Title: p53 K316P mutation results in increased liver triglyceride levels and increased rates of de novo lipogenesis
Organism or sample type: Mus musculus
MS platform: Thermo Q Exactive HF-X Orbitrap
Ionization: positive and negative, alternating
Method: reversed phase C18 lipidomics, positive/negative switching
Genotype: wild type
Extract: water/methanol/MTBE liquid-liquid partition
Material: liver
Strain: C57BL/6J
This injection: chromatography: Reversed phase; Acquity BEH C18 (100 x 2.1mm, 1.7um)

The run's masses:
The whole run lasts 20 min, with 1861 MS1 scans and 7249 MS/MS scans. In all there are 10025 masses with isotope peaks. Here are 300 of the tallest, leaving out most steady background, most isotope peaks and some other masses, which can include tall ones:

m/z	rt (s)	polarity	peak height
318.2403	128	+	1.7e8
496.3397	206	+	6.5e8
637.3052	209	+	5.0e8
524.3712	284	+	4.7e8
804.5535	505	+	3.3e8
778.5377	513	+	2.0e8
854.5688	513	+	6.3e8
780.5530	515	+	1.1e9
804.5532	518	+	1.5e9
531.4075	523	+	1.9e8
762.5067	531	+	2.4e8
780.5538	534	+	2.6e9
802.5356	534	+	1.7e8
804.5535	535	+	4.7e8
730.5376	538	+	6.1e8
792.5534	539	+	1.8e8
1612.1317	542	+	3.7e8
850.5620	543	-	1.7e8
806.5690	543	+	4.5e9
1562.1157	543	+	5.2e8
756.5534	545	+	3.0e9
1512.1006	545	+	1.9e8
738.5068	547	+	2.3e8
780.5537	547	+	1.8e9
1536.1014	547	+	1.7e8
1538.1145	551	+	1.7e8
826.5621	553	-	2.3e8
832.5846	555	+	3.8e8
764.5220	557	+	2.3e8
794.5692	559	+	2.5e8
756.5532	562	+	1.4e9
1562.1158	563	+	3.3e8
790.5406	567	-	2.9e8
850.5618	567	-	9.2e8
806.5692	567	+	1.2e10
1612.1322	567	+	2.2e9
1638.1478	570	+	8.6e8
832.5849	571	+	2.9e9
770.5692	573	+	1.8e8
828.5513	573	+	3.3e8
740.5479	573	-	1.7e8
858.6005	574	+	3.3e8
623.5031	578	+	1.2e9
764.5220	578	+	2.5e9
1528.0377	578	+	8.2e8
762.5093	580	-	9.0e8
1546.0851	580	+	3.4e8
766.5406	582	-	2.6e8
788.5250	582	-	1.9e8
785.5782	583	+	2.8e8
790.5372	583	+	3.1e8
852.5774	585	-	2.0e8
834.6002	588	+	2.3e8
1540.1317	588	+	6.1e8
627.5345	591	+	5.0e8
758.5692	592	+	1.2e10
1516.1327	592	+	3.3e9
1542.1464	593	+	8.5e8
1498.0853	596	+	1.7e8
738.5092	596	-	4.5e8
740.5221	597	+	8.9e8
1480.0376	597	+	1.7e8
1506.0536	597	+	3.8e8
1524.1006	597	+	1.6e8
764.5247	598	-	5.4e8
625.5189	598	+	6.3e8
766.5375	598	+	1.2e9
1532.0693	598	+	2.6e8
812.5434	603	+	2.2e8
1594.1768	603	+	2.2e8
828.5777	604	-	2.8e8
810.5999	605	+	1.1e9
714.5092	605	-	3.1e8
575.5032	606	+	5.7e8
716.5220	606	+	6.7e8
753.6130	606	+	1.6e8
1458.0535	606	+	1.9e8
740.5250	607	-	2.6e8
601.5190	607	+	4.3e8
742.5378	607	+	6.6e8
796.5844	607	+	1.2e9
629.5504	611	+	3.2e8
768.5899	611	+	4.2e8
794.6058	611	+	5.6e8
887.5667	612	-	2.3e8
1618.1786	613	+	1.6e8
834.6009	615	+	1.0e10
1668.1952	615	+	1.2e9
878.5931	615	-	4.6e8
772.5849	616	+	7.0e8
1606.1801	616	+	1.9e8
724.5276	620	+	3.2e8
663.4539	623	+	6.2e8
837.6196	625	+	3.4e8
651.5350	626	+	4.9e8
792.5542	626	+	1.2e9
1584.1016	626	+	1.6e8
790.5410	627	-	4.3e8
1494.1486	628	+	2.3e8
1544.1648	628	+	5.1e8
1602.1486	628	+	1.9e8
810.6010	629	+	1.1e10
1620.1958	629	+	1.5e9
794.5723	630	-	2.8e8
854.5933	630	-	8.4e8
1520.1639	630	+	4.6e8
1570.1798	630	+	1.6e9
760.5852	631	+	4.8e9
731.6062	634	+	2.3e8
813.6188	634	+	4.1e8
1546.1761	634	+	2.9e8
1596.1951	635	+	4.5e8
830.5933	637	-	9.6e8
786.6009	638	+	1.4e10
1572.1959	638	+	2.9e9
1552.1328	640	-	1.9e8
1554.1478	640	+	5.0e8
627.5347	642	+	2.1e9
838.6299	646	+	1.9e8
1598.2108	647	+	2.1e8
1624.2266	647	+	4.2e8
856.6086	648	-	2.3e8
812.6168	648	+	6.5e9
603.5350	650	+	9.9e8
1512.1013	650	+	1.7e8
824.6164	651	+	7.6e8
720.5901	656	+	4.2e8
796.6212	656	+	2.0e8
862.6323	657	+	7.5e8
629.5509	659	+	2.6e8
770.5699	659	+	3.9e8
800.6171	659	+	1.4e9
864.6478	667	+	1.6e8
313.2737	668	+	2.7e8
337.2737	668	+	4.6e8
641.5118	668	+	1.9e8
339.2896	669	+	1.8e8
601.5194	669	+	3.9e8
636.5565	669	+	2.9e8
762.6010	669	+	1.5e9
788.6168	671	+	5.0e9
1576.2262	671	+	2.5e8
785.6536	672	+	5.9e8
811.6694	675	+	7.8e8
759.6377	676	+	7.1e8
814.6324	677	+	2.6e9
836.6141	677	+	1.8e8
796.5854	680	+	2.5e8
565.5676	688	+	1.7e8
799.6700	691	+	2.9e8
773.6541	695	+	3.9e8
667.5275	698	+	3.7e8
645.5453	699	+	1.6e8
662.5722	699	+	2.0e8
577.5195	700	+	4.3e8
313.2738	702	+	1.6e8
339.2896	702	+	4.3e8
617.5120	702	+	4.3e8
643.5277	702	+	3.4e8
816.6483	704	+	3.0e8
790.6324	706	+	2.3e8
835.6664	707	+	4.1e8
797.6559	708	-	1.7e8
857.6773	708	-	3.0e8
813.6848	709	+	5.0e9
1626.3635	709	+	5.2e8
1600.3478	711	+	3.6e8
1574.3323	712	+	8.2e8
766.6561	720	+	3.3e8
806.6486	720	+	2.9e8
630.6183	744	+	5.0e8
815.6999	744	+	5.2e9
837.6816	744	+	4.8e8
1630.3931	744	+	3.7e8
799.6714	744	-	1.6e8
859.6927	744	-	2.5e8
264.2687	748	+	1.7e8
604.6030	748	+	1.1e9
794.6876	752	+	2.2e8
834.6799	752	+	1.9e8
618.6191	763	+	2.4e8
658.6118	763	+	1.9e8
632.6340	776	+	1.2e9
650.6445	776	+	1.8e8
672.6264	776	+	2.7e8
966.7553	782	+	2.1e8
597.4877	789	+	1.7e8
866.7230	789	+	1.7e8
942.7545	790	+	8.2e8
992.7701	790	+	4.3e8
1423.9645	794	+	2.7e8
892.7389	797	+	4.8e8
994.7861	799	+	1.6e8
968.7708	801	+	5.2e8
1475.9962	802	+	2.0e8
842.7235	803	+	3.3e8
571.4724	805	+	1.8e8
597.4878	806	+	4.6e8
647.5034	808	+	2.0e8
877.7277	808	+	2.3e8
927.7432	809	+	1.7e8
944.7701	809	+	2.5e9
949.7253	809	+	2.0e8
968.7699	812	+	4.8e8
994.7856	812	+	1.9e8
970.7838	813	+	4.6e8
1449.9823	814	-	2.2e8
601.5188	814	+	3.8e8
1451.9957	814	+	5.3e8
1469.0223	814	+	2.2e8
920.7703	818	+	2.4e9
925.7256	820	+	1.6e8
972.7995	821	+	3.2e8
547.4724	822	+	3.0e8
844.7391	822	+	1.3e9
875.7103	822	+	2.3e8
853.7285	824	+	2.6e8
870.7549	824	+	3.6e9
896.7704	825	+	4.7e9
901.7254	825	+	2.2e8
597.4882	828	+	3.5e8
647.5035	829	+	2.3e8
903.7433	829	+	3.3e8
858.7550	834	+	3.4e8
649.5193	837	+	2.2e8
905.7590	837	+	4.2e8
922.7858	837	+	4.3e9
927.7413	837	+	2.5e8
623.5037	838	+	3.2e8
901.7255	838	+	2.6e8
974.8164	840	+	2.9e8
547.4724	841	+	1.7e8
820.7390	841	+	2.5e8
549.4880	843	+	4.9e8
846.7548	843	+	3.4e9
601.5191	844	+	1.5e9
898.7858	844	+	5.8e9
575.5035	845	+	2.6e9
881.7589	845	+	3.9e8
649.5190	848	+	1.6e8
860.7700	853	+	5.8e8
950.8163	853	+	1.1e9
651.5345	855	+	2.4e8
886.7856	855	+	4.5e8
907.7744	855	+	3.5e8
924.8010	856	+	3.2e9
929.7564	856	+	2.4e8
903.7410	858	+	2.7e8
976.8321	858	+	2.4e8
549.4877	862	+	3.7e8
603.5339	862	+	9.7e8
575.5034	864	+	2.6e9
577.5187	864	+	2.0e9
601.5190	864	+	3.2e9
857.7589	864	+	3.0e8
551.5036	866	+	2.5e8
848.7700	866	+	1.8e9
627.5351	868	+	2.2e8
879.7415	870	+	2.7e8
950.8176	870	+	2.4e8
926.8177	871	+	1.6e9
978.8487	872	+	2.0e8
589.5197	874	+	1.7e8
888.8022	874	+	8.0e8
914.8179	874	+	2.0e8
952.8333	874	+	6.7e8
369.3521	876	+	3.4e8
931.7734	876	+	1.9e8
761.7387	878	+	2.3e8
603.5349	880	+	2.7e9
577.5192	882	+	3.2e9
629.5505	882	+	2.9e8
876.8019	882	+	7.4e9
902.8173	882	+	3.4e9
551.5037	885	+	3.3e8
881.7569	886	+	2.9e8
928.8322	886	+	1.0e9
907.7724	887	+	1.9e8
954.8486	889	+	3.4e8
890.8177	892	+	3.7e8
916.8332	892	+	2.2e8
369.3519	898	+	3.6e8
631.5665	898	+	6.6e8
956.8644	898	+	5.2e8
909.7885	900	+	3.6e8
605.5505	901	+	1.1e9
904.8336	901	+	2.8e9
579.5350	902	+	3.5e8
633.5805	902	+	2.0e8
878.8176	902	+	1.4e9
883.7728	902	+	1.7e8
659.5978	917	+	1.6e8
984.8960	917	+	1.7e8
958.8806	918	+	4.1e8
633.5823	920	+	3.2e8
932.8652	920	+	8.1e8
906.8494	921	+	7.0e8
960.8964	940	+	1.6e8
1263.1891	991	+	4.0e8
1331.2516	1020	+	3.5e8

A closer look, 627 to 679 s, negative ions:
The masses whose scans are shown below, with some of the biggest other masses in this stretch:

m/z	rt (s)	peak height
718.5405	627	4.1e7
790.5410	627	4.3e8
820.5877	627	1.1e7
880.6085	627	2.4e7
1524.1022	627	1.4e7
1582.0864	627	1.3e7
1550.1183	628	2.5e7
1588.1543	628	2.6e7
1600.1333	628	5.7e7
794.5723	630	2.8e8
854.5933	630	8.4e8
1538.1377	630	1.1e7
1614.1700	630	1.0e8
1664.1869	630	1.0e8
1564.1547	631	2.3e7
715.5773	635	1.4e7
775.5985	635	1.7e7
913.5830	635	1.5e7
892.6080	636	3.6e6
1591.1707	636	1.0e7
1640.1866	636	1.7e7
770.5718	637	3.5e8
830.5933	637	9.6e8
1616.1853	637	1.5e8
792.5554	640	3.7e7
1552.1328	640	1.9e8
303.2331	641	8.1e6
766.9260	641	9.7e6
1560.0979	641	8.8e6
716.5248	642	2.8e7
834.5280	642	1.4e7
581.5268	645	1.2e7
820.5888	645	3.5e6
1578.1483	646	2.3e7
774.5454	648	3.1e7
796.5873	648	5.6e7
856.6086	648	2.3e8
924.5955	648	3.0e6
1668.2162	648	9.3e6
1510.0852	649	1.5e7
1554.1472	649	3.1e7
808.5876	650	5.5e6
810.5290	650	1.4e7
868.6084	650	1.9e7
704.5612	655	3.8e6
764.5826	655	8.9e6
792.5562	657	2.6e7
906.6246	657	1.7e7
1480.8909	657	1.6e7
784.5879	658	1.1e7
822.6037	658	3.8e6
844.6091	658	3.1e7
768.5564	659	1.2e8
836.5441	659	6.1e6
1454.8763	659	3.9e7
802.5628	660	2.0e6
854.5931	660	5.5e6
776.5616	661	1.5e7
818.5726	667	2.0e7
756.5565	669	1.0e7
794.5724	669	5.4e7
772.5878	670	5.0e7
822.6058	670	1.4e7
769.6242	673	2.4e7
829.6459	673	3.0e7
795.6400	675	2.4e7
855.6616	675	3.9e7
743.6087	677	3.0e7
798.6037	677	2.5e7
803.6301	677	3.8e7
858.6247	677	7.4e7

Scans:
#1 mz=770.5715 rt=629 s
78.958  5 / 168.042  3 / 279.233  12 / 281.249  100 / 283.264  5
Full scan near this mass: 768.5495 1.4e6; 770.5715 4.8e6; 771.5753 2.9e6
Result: Ion C43H81NO8P-, likely [M-H]- of C43H82NO8P; structure open. Estimated probability 0.98. Class: Glycerophospholipids.
Chance of each structure for C43H82NO8P [M-H]-:
  PE-NMe2(18:1(11Z)/18:1(9Z)), CCCCCCC=CCCCCCCCCCC(=O)OCC(COP(=O)(O)OCCN(C)C)OC(=O)CCCCCCCC=CCCCCCCCC 14%
  none of these 86%
Annotated peaks:
  279.233 C18H31O2-
  281.249 C18H33O2-

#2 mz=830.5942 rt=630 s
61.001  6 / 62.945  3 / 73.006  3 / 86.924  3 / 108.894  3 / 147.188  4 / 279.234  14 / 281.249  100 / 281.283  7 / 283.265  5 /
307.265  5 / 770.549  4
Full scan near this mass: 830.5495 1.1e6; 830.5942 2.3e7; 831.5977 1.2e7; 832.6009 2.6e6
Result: Ion C45H85NO10P-, likely [M+HCOO]- of C44H84NO8P; structure open. Estimated probability 0.77. Class: Glycerophospholipids.
Annotated peaks:
  279.234 C18H31O2-
  281.249 C18H33O2-
  283.265 C18H35O2-
  307.265 C20H35O2-

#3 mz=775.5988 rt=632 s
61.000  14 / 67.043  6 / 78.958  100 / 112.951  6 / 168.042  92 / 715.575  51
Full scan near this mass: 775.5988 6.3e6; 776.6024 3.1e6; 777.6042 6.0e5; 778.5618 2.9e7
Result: Level 3: SM 36:1;O2 | C41H83N2O6P | [M+HCOO]-. Only the total of carbons and double bonds is known.
Annotated peaks:
  715.575 C40H80N2O6P- (C2H4O2 lost)

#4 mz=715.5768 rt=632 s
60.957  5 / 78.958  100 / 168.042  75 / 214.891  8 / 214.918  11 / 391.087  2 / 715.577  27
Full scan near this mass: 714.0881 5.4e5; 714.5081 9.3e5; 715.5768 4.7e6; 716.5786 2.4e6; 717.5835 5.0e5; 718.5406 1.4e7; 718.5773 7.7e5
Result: Elutes with scan 3, which has this ion among its fragments, so it may be a piece formed before the scan. Going by this scan only: Composition C40H80N2O6P-; not identified further.

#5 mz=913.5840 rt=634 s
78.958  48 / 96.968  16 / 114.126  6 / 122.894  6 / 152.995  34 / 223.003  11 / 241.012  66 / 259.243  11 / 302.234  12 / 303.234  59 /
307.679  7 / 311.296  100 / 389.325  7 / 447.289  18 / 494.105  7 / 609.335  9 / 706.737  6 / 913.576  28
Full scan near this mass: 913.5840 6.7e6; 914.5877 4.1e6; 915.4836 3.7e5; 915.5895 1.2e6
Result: Fragments are those of a phosphatidylinositol. Mass fits PI 20:0_20:4, C49H87O13P, as [M-H]-.
Annotated peaks:
  152.995 C3H6O5P-
  223.003 C6H8O7P-
  241.012 C6H10O8P-
  303.234 C20H31O2-
  311.296 C20H39O2-
  447.289 C23H44O6P-
  913.576 C49H86O13P- (precursor)

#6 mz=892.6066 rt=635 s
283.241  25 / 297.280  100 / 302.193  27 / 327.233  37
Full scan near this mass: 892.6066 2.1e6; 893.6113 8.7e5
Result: Ion formula probably C50H87NO10P-.
Annotated peaks:
  297.280 C19H37O2-
  302.193 C22H24N-
  327.233 C22H31O2-

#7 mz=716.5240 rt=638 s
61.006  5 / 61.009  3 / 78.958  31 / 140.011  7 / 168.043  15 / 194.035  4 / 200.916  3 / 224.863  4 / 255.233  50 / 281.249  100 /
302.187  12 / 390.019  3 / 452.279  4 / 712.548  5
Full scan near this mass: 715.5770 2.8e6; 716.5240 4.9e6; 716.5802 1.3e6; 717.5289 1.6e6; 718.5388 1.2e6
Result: A weak lead: PE 34:1, C39H76NO8P, [M-H]-. Estimated probability 0.53.
Annotated peaks:
  168.043 C4H11NO4P-
  255.233 C16H31O2-
  281.249 C18H33O2-
  452.279 C21H43NO7P-

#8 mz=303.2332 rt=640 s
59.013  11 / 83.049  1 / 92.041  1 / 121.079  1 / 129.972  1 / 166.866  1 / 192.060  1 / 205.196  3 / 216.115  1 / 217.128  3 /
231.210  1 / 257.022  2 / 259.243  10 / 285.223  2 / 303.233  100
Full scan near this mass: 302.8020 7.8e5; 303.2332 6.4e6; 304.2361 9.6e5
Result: Composition C20H31O2-; not identified further. Possibly formed in the source.

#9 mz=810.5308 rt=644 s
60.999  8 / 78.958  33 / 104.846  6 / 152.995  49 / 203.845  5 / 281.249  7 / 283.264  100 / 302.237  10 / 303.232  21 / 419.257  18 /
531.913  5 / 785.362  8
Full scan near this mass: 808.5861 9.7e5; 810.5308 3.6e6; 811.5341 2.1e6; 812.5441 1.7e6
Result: Composition C44H77NO10P-; not identified further. Estimated probability 0.96.
Annotated peaks:
  281.249 C18H33O2-
  283.264 C18H35O2-
  419.257 C21H40O6P-

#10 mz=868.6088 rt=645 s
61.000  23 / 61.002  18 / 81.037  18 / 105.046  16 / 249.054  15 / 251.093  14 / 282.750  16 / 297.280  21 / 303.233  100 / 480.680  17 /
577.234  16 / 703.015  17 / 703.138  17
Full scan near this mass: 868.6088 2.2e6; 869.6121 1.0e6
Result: Ion formula probably C48H87NO10P-. Much of the strong signal is not assigned to this ion.

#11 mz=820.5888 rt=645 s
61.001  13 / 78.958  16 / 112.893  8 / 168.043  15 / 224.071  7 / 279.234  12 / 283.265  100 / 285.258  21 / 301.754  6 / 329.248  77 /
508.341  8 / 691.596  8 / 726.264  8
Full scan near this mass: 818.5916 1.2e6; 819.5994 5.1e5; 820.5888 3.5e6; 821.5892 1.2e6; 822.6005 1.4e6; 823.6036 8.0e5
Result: Ion C47H83NO8P-, likely [M-H]- of C47H84NO8P; structure open. Estimated probability 0.95. Class: Glycerophospholipids.
Chance of each structure for C47H84NO8P [M-H]-:
  CCCCCC=CCC=CCC=CCC=CCC=CCCC(=O)OCC(COP(=O)(O)OCCN(C)C)OC(=O)CCCCCCCCCCCCCCCCC 22%
  CCCCCC=CCC=CCC=CCC=CCC=CCCC(=O)OC(COC(=O)CCCCCCCCCCCCCCCCC)COP(=O)(O)OCCN(C)C 17%
  none of these 61%
Annotated peaks:
  168.043 C4H11NO4P-
  224.071 C7H15NO5P-
  279.234 C18H31O2-
  283.265 C18H35O2-
  329.248 C22H33O2-
  508.341 C25H51NO7P-

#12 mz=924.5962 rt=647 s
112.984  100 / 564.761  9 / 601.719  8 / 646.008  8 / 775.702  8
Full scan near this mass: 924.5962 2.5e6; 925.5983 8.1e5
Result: Composition C48H88NNaO12P-; not identified further. This ion alone may not settle the call.

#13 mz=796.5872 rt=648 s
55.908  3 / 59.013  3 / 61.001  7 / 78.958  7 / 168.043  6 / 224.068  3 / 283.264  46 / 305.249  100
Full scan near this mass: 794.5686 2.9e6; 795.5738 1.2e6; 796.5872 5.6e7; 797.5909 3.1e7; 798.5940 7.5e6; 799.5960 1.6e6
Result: Ion C45H83NO8P-, likely [M-H]- of C45H84NO8P; structure open. Estimated probability 0.99. Class: Glycerophospholipids.
Chance of each structure for C45H84NO8P [M-H]-:
  CCCCCCCCC=CCC=CCC=CCCCC(=O)OC(COC(=O)CCCCCCCCCCCCCCCCC)COP(=O)(O)OCCN(C)C 22%
  CCCCCCCCC=CCC=CCC=CCCCC(=O)OCC(COP(=O)(O)OCCN(C)C)OC(=O)CCCCCCCCCCCCCCCCC 6%
  none of these 72%
Annotated peaks:
  283.264 C18H35O2-
  305.249 C20H33O2-

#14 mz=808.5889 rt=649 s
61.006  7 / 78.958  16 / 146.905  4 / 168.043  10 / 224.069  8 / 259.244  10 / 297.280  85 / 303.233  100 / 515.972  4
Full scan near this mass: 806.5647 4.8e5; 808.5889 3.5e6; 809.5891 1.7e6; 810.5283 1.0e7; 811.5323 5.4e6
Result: Ion formula probably C46H83NO8P-. This ion alone may not settle the call. Estimated probability 0.79.
Annotated peaks:
  168.043 C8H8O4-•
  224.069 C7H15NO5P-
  259.244 C19H31-
  297.280 C19H37O2-
  303.233 C20H31O2-

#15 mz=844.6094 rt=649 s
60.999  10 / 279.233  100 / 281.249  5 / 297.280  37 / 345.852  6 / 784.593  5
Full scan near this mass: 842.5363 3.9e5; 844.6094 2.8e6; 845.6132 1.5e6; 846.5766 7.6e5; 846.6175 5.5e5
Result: PC 18:2_19:0, C45H86NO8P, [M+HCOO]-; phosphatidylcholine by its class-specific fragments. Double-bond positions are not determined.
Annotated peaks:
  279.233 C18H31O2-
  281.249 C18H33O2-
  297.280 C19H37O2-

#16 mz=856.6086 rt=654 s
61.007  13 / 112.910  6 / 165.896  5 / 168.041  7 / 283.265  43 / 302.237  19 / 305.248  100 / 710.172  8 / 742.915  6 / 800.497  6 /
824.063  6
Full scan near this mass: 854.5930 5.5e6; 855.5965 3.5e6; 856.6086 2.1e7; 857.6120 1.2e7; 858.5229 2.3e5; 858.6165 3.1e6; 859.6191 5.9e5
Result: Likely the lipid PE 40:3 (C45H84NO8P, [M+CH3COO]-). This ion alone may not settle the call. Estimated probability 0.85.
Annotated peaks:
  283.265 C18H35O2-
  305.248 C20H33O2-

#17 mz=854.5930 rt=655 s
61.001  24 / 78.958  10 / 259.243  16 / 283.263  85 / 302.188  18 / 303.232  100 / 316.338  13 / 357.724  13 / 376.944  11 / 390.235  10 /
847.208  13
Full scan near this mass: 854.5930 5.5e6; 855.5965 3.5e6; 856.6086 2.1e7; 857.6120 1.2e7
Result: Ion formula probably C47H85NO10P-. A better scan would help confirm this.

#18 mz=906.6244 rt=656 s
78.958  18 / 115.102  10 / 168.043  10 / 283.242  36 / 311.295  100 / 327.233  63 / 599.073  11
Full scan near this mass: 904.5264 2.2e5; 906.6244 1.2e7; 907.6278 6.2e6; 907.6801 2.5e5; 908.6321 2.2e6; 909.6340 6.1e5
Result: Ion C51H89NO10P-, likely [M+HCOO]- of C50H88NO8P; structure open. Estimated probability 1.00. Class: Glycerophospholipids.
Annotated peaks:
  168.043 C4H11NO4P-
  311.295 C20H39O2-
  327.233 C22H31O2-

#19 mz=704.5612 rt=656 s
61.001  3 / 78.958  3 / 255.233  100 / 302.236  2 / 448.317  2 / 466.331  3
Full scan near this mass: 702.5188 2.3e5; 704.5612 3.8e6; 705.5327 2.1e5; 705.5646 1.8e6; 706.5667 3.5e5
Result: Composition C39H79NO7P-; not identified further. Estimated probability 0.98. Class: Glycerophospholipids.
Annotated peaks:
  255.233 C16H31O2-

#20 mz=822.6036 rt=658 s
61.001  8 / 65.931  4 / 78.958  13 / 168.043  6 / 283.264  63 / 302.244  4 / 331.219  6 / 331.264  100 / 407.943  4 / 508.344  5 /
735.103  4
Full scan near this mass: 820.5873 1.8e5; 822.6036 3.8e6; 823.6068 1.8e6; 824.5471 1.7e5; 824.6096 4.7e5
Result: Ion C47H85NO8P-, likely [M-H]- of C47H86NO8P; structure open. Estimated probability 0.93. Class: Glycerophospholipids.
Chance of each structure for C47H86NO8P [M-H]-:
  CCCCCC=CCC=CCC=CCC=CCCCCCC(=O)OC(COC(=O)CCCCCCCCCCCCCCCCC)COP(=O)(O)OCCN(C)C 19%
  CCCCCC=CCC=CCC=CCC=CCCCCCC(=O)OCC(COP(=O)(O)OCCN(C)C)OC(=O)CCCCCCCCCCCCCCCCC 11%
  none of these 70%
Annotated peaks:
  168.043 C4H11NO4P-
  283.264 C18H35O2-
  331.264 C22H35O2-
  508.344 C25H51NO7P-

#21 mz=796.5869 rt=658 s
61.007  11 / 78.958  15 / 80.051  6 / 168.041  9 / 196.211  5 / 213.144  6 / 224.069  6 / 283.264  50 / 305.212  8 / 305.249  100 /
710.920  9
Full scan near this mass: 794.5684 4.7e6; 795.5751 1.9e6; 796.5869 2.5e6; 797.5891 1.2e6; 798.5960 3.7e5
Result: Appears at about the same time as scan 16, and the two masses fit one molecule, C45H84NO8P, as [M+CH3COO]- there and [M-H]- here. The ion is then C45H83NO8P-.
Chance of each structure for C45H84NO8P [M-H]-:
  CCCCCCCCC=CCC=CCC=CCCCC(=O)OC(COC(=O)CCCCCCCCCCCCCCCCC)COP(=O)(O)OCCN(C)C 22%
  CCCCCCCCC=CCC=CCC=CCCCC(=O)OCC(COP(=O)(O)OCCN(C)C)OC(=O)CCCCCCCCCCCCCCCCC 6%
  none of these 72%
Annotated peaks:
  80.051 C5H6N-
  283.264 C18H35O2-
  305.212 C19H29O3-
  305.249 C20H33O2-

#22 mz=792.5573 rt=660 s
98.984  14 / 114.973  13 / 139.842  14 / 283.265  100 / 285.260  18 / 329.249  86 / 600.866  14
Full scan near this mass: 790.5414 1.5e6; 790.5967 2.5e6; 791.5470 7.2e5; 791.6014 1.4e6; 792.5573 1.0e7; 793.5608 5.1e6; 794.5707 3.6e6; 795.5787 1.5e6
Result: Ion C45H79NO8P-, likely [M-H]- of C45H80NO8P; structure open. Estimated probability 0.96. Class: Glycerophospholipids.
Annotated peaks:
  283.265 C18H35O2-
  285.260 C21H33-
  329.249 C22H33O2-

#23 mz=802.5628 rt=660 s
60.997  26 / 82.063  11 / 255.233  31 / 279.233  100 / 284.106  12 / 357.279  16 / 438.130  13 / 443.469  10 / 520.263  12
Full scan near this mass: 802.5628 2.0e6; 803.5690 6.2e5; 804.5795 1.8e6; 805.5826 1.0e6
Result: Composition C43H81NO10P-; not identified further. A better scan would help confirm this. Estimated probability 0.92.
Annotated peaks:
  255.233 C16H31O2-
  279.233 C18H31O2-
  284.106 C13H19NO4P-

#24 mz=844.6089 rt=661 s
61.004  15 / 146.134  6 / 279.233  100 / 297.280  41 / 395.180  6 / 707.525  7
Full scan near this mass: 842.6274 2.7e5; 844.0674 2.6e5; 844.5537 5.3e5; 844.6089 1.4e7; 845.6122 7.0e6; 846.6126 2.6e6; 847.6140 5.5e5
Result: Ion C46H87NO10P-, likely [M+HCOO]- of C45H86NO8P; structure open. Estimated probability 0.95. Class: Glycerophospholipids.
Annotated peaks:
  279.233 C18H31O2-
  297.280 C19H37O2-
  395.180 C24H28O3P-
  707.525 C38H76O9P-

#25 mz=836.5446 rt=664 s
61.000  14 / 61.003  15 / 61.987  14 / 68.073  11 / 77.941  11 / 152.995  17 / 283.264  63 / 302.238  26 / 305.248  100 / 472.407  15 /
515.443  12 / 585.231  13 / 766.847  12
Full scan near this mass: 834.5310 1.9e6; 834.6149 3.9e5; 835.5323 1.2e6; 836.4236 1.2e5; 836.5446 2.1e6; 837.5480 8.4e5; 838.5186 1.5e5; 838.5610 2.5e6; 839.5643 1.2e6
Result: Ion formula probably C46H79NO10P-.

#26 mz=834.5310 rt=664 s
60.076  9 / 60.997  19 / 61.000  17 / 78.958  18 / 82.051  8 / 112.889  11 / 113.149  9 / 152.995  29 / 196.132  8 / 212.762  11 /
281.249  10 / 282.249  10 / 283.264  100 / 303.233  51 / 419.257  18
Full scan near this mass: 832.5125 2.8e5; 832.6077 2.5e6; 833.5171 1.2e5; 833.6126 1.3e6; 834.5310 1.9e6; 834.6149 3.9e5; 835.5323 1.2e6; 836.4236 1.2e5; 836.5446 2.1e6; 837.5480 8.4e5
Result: Ion formula probably C46H77NO10P-. Estimated probability 0.58.
Annotated peaks:
  281.249 C18H33O2-
  283.264 C18H35O2-
  303.233 C20H31O2-
  419.257 C21H40O6P-

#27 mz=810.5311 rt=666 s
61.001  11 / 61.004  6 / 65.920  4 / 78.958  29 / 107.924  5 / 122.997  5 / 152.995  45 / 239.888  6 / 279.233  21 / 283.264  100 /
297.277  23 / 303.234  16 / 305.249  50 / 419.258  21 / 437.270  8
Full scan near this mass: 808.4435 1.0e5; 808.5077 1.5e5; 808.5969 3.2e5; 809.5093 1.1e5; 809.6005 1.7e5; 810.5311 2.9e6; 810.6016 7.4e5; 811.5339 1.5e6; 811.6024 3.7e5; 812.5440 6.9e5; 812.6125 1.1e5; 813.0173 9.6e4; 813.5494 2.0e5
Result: Composition C44H77NO10P-; not identified further. Estimated probability 0.96. Class: Glycerophospholipids.
Annotated peaks:
  279.233 C18H31O2-
  283.264 C18H35O2-
  303.234 C20H31O2-
  305.249 C20H33O2-
  419.258 C21H40O6P-

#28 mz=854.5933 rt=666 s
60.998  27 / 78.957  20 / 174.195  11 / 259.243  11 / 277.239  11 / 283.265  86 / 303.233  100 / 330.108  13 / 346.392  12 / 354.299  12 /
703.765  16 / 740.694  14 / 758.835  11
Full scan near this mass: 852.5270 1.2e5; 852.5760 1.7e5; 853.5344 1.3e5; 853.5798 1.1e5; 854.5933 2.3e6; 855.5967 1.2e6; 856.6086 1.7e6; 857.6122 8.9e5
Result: Ion C47H85NO10P-, likely [M+HCOO]- of C46H84NO8P; structure open. Estimated probability 0.79. Class: Glycerophospholipids. A better scan would help confirm this.
Annotated peaks:
  277.239 C15H33O4-
  283.265 C18H35O2-
  303.233 C20H31O2-

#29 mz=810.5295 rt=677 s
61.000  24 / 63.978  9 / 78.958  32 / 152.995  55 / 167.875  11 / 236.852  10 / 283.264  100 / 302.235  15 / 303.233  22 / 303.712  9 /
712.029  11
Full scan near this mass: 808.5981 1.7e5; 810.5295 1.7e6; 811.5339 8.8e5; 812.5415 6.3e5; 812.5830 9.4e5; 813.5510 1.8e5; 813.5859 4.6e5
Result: Composition C44H77NO10P-; not identified further. Estimated probability 0.96. Class: Glycerophospholipids.
Annotated peaks:
  283.264 C18H35O2-
  302.235 C16H32NO4-
  303.233 C20H31O2-

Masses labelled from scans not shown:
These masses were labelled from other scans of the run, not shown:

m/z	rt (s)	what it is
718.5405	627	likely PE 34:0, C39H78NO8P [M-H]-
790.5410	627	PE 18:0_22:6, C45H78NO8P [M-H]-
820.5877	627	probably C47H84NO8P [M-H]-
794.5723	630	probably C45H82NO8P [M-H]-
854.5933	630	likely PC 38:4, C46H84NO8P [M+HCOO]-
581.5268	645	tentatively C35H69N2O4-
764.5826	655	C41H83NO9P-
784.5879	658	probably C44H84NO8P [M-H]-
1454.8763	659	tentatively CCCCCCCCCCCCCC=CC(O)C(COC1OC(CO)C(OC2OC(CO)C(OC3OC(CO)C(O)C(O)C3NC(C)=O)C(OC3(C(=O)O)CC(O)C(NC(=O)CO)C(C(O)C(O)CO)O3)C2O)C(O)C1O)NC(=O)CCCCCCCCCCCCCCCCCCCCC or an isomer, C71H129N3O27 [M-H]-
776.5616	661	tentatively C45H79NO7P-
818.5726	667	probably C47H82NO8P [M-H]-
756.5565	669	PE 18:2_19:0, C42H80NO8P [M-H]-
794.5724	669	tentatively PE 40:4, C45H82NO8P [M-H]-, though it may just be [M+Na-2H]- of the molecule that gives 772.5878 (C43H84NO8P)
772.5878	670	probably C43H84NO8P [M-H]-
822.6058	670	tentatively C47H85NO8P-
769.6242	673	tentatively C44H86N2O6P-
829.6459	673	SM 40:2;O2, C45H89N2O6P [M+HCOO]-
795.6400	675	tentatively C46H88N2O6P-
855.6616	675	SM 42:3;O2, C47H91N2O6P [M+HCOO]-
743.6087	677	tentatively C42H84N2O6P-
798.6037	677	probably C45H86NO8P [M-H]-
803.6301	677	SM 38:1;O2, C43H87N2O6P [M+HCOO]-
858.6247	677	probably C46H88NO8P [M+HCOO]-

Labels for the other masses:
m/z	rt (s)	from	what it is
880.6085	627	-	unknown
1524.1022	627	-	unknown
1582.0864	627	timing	probably [2M-H]- of the molecule that gives 790.5410 (PE 18:0_22:6)
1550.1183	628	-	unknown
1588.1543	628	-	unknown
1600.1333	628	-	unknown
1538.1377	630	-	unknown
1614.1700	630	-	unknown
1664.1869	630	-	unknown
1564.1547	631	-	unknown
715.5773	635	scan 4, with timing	C40H80N2O6P-, probably an in-source fragment of the molecule that gives 775.5985 (SM 36:1;O2)
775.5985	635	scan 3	SM 36:1;O2, C41H83N2O6P [M+HCOO]-
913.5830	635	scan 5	PI 20:0_20:4, C49H87O13P [M-H]-
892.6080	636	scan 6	tentatively C50H87NO10P-
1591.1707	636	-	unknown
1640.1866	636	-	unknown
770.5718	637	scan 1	probably C43H82NO8P [M-H]-
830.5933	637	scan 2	probably C44H84NO8P [M+HCOO]-
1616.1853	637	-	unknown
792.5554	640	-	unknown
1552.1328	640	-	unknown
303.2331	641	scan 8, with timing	C20H31O2-, probably an in-source fragment of the molecule that gives 834.5280 (tentatively C46H77NO10P-)
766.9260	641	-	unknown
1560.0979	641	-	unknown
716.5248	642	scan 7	tentatively PE 34:1, C39H76NO8P [M-H]-
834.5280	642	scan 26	tentatively C46H77NO10P-
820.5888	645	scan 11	probably C47H84NO8P [M-H]-
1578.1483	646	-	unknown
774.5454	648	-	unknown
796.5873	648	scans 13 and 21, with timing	probably [M-H]- of the molecule that gives 856.6086 (likely PE 40:3)
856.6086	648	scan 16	likely PE 40:3, C45H84NO8P [M+CH3COO]-
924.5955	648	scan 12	probably C48H88NNaO12P-
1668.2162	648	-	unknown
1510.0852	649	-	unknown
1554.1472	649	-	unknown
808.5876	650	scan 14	tentatively C46H83NO8P-
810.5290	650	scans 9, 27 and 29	C44H77NO10P-
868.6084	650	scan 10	tentatively C48H87NO10P- (the spectrum may be mixed)
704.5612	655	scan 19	C39H79NO7P-
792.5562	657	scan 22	probably C45H80NO8P [M-H]-
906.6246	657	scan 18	probably C50H88NO8P [M+HCOO]-
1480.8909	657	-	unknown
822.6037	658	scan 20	probably C47H86NO8P [M-H]-
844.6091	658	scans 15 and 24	PC 18:2_19:0, C45H86NO8P [M+HCOO]-
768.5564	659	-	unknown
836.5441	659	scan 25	tentatively C46H79NO10P-
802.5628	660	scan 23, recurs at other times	probably C43H81NO10P- (perhaps background, or a peak's tail)
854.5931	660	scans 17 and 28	probably C46H84NO8P [M+HCOO]-

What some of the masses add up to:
- At 627 s, 2 masses probably come from one molecule, PE 18:0_22:6 (C45H78NO8P): 790.5410 [M-H]- and 1582.0864 [2M-H]-.
- At 635 s, 2 masses probably come from one molecule, SM 36:1;O2 (C41H83N2O6P): 775.5985 [M+HCOO]- and 715.5773 fragment.
- At 648 s, 2 masses probably come from one molecule, likely PE 40:3 (C45H84NO8P): 856.6086 [M+CH3COO]- and 796.5873 [M-H]-.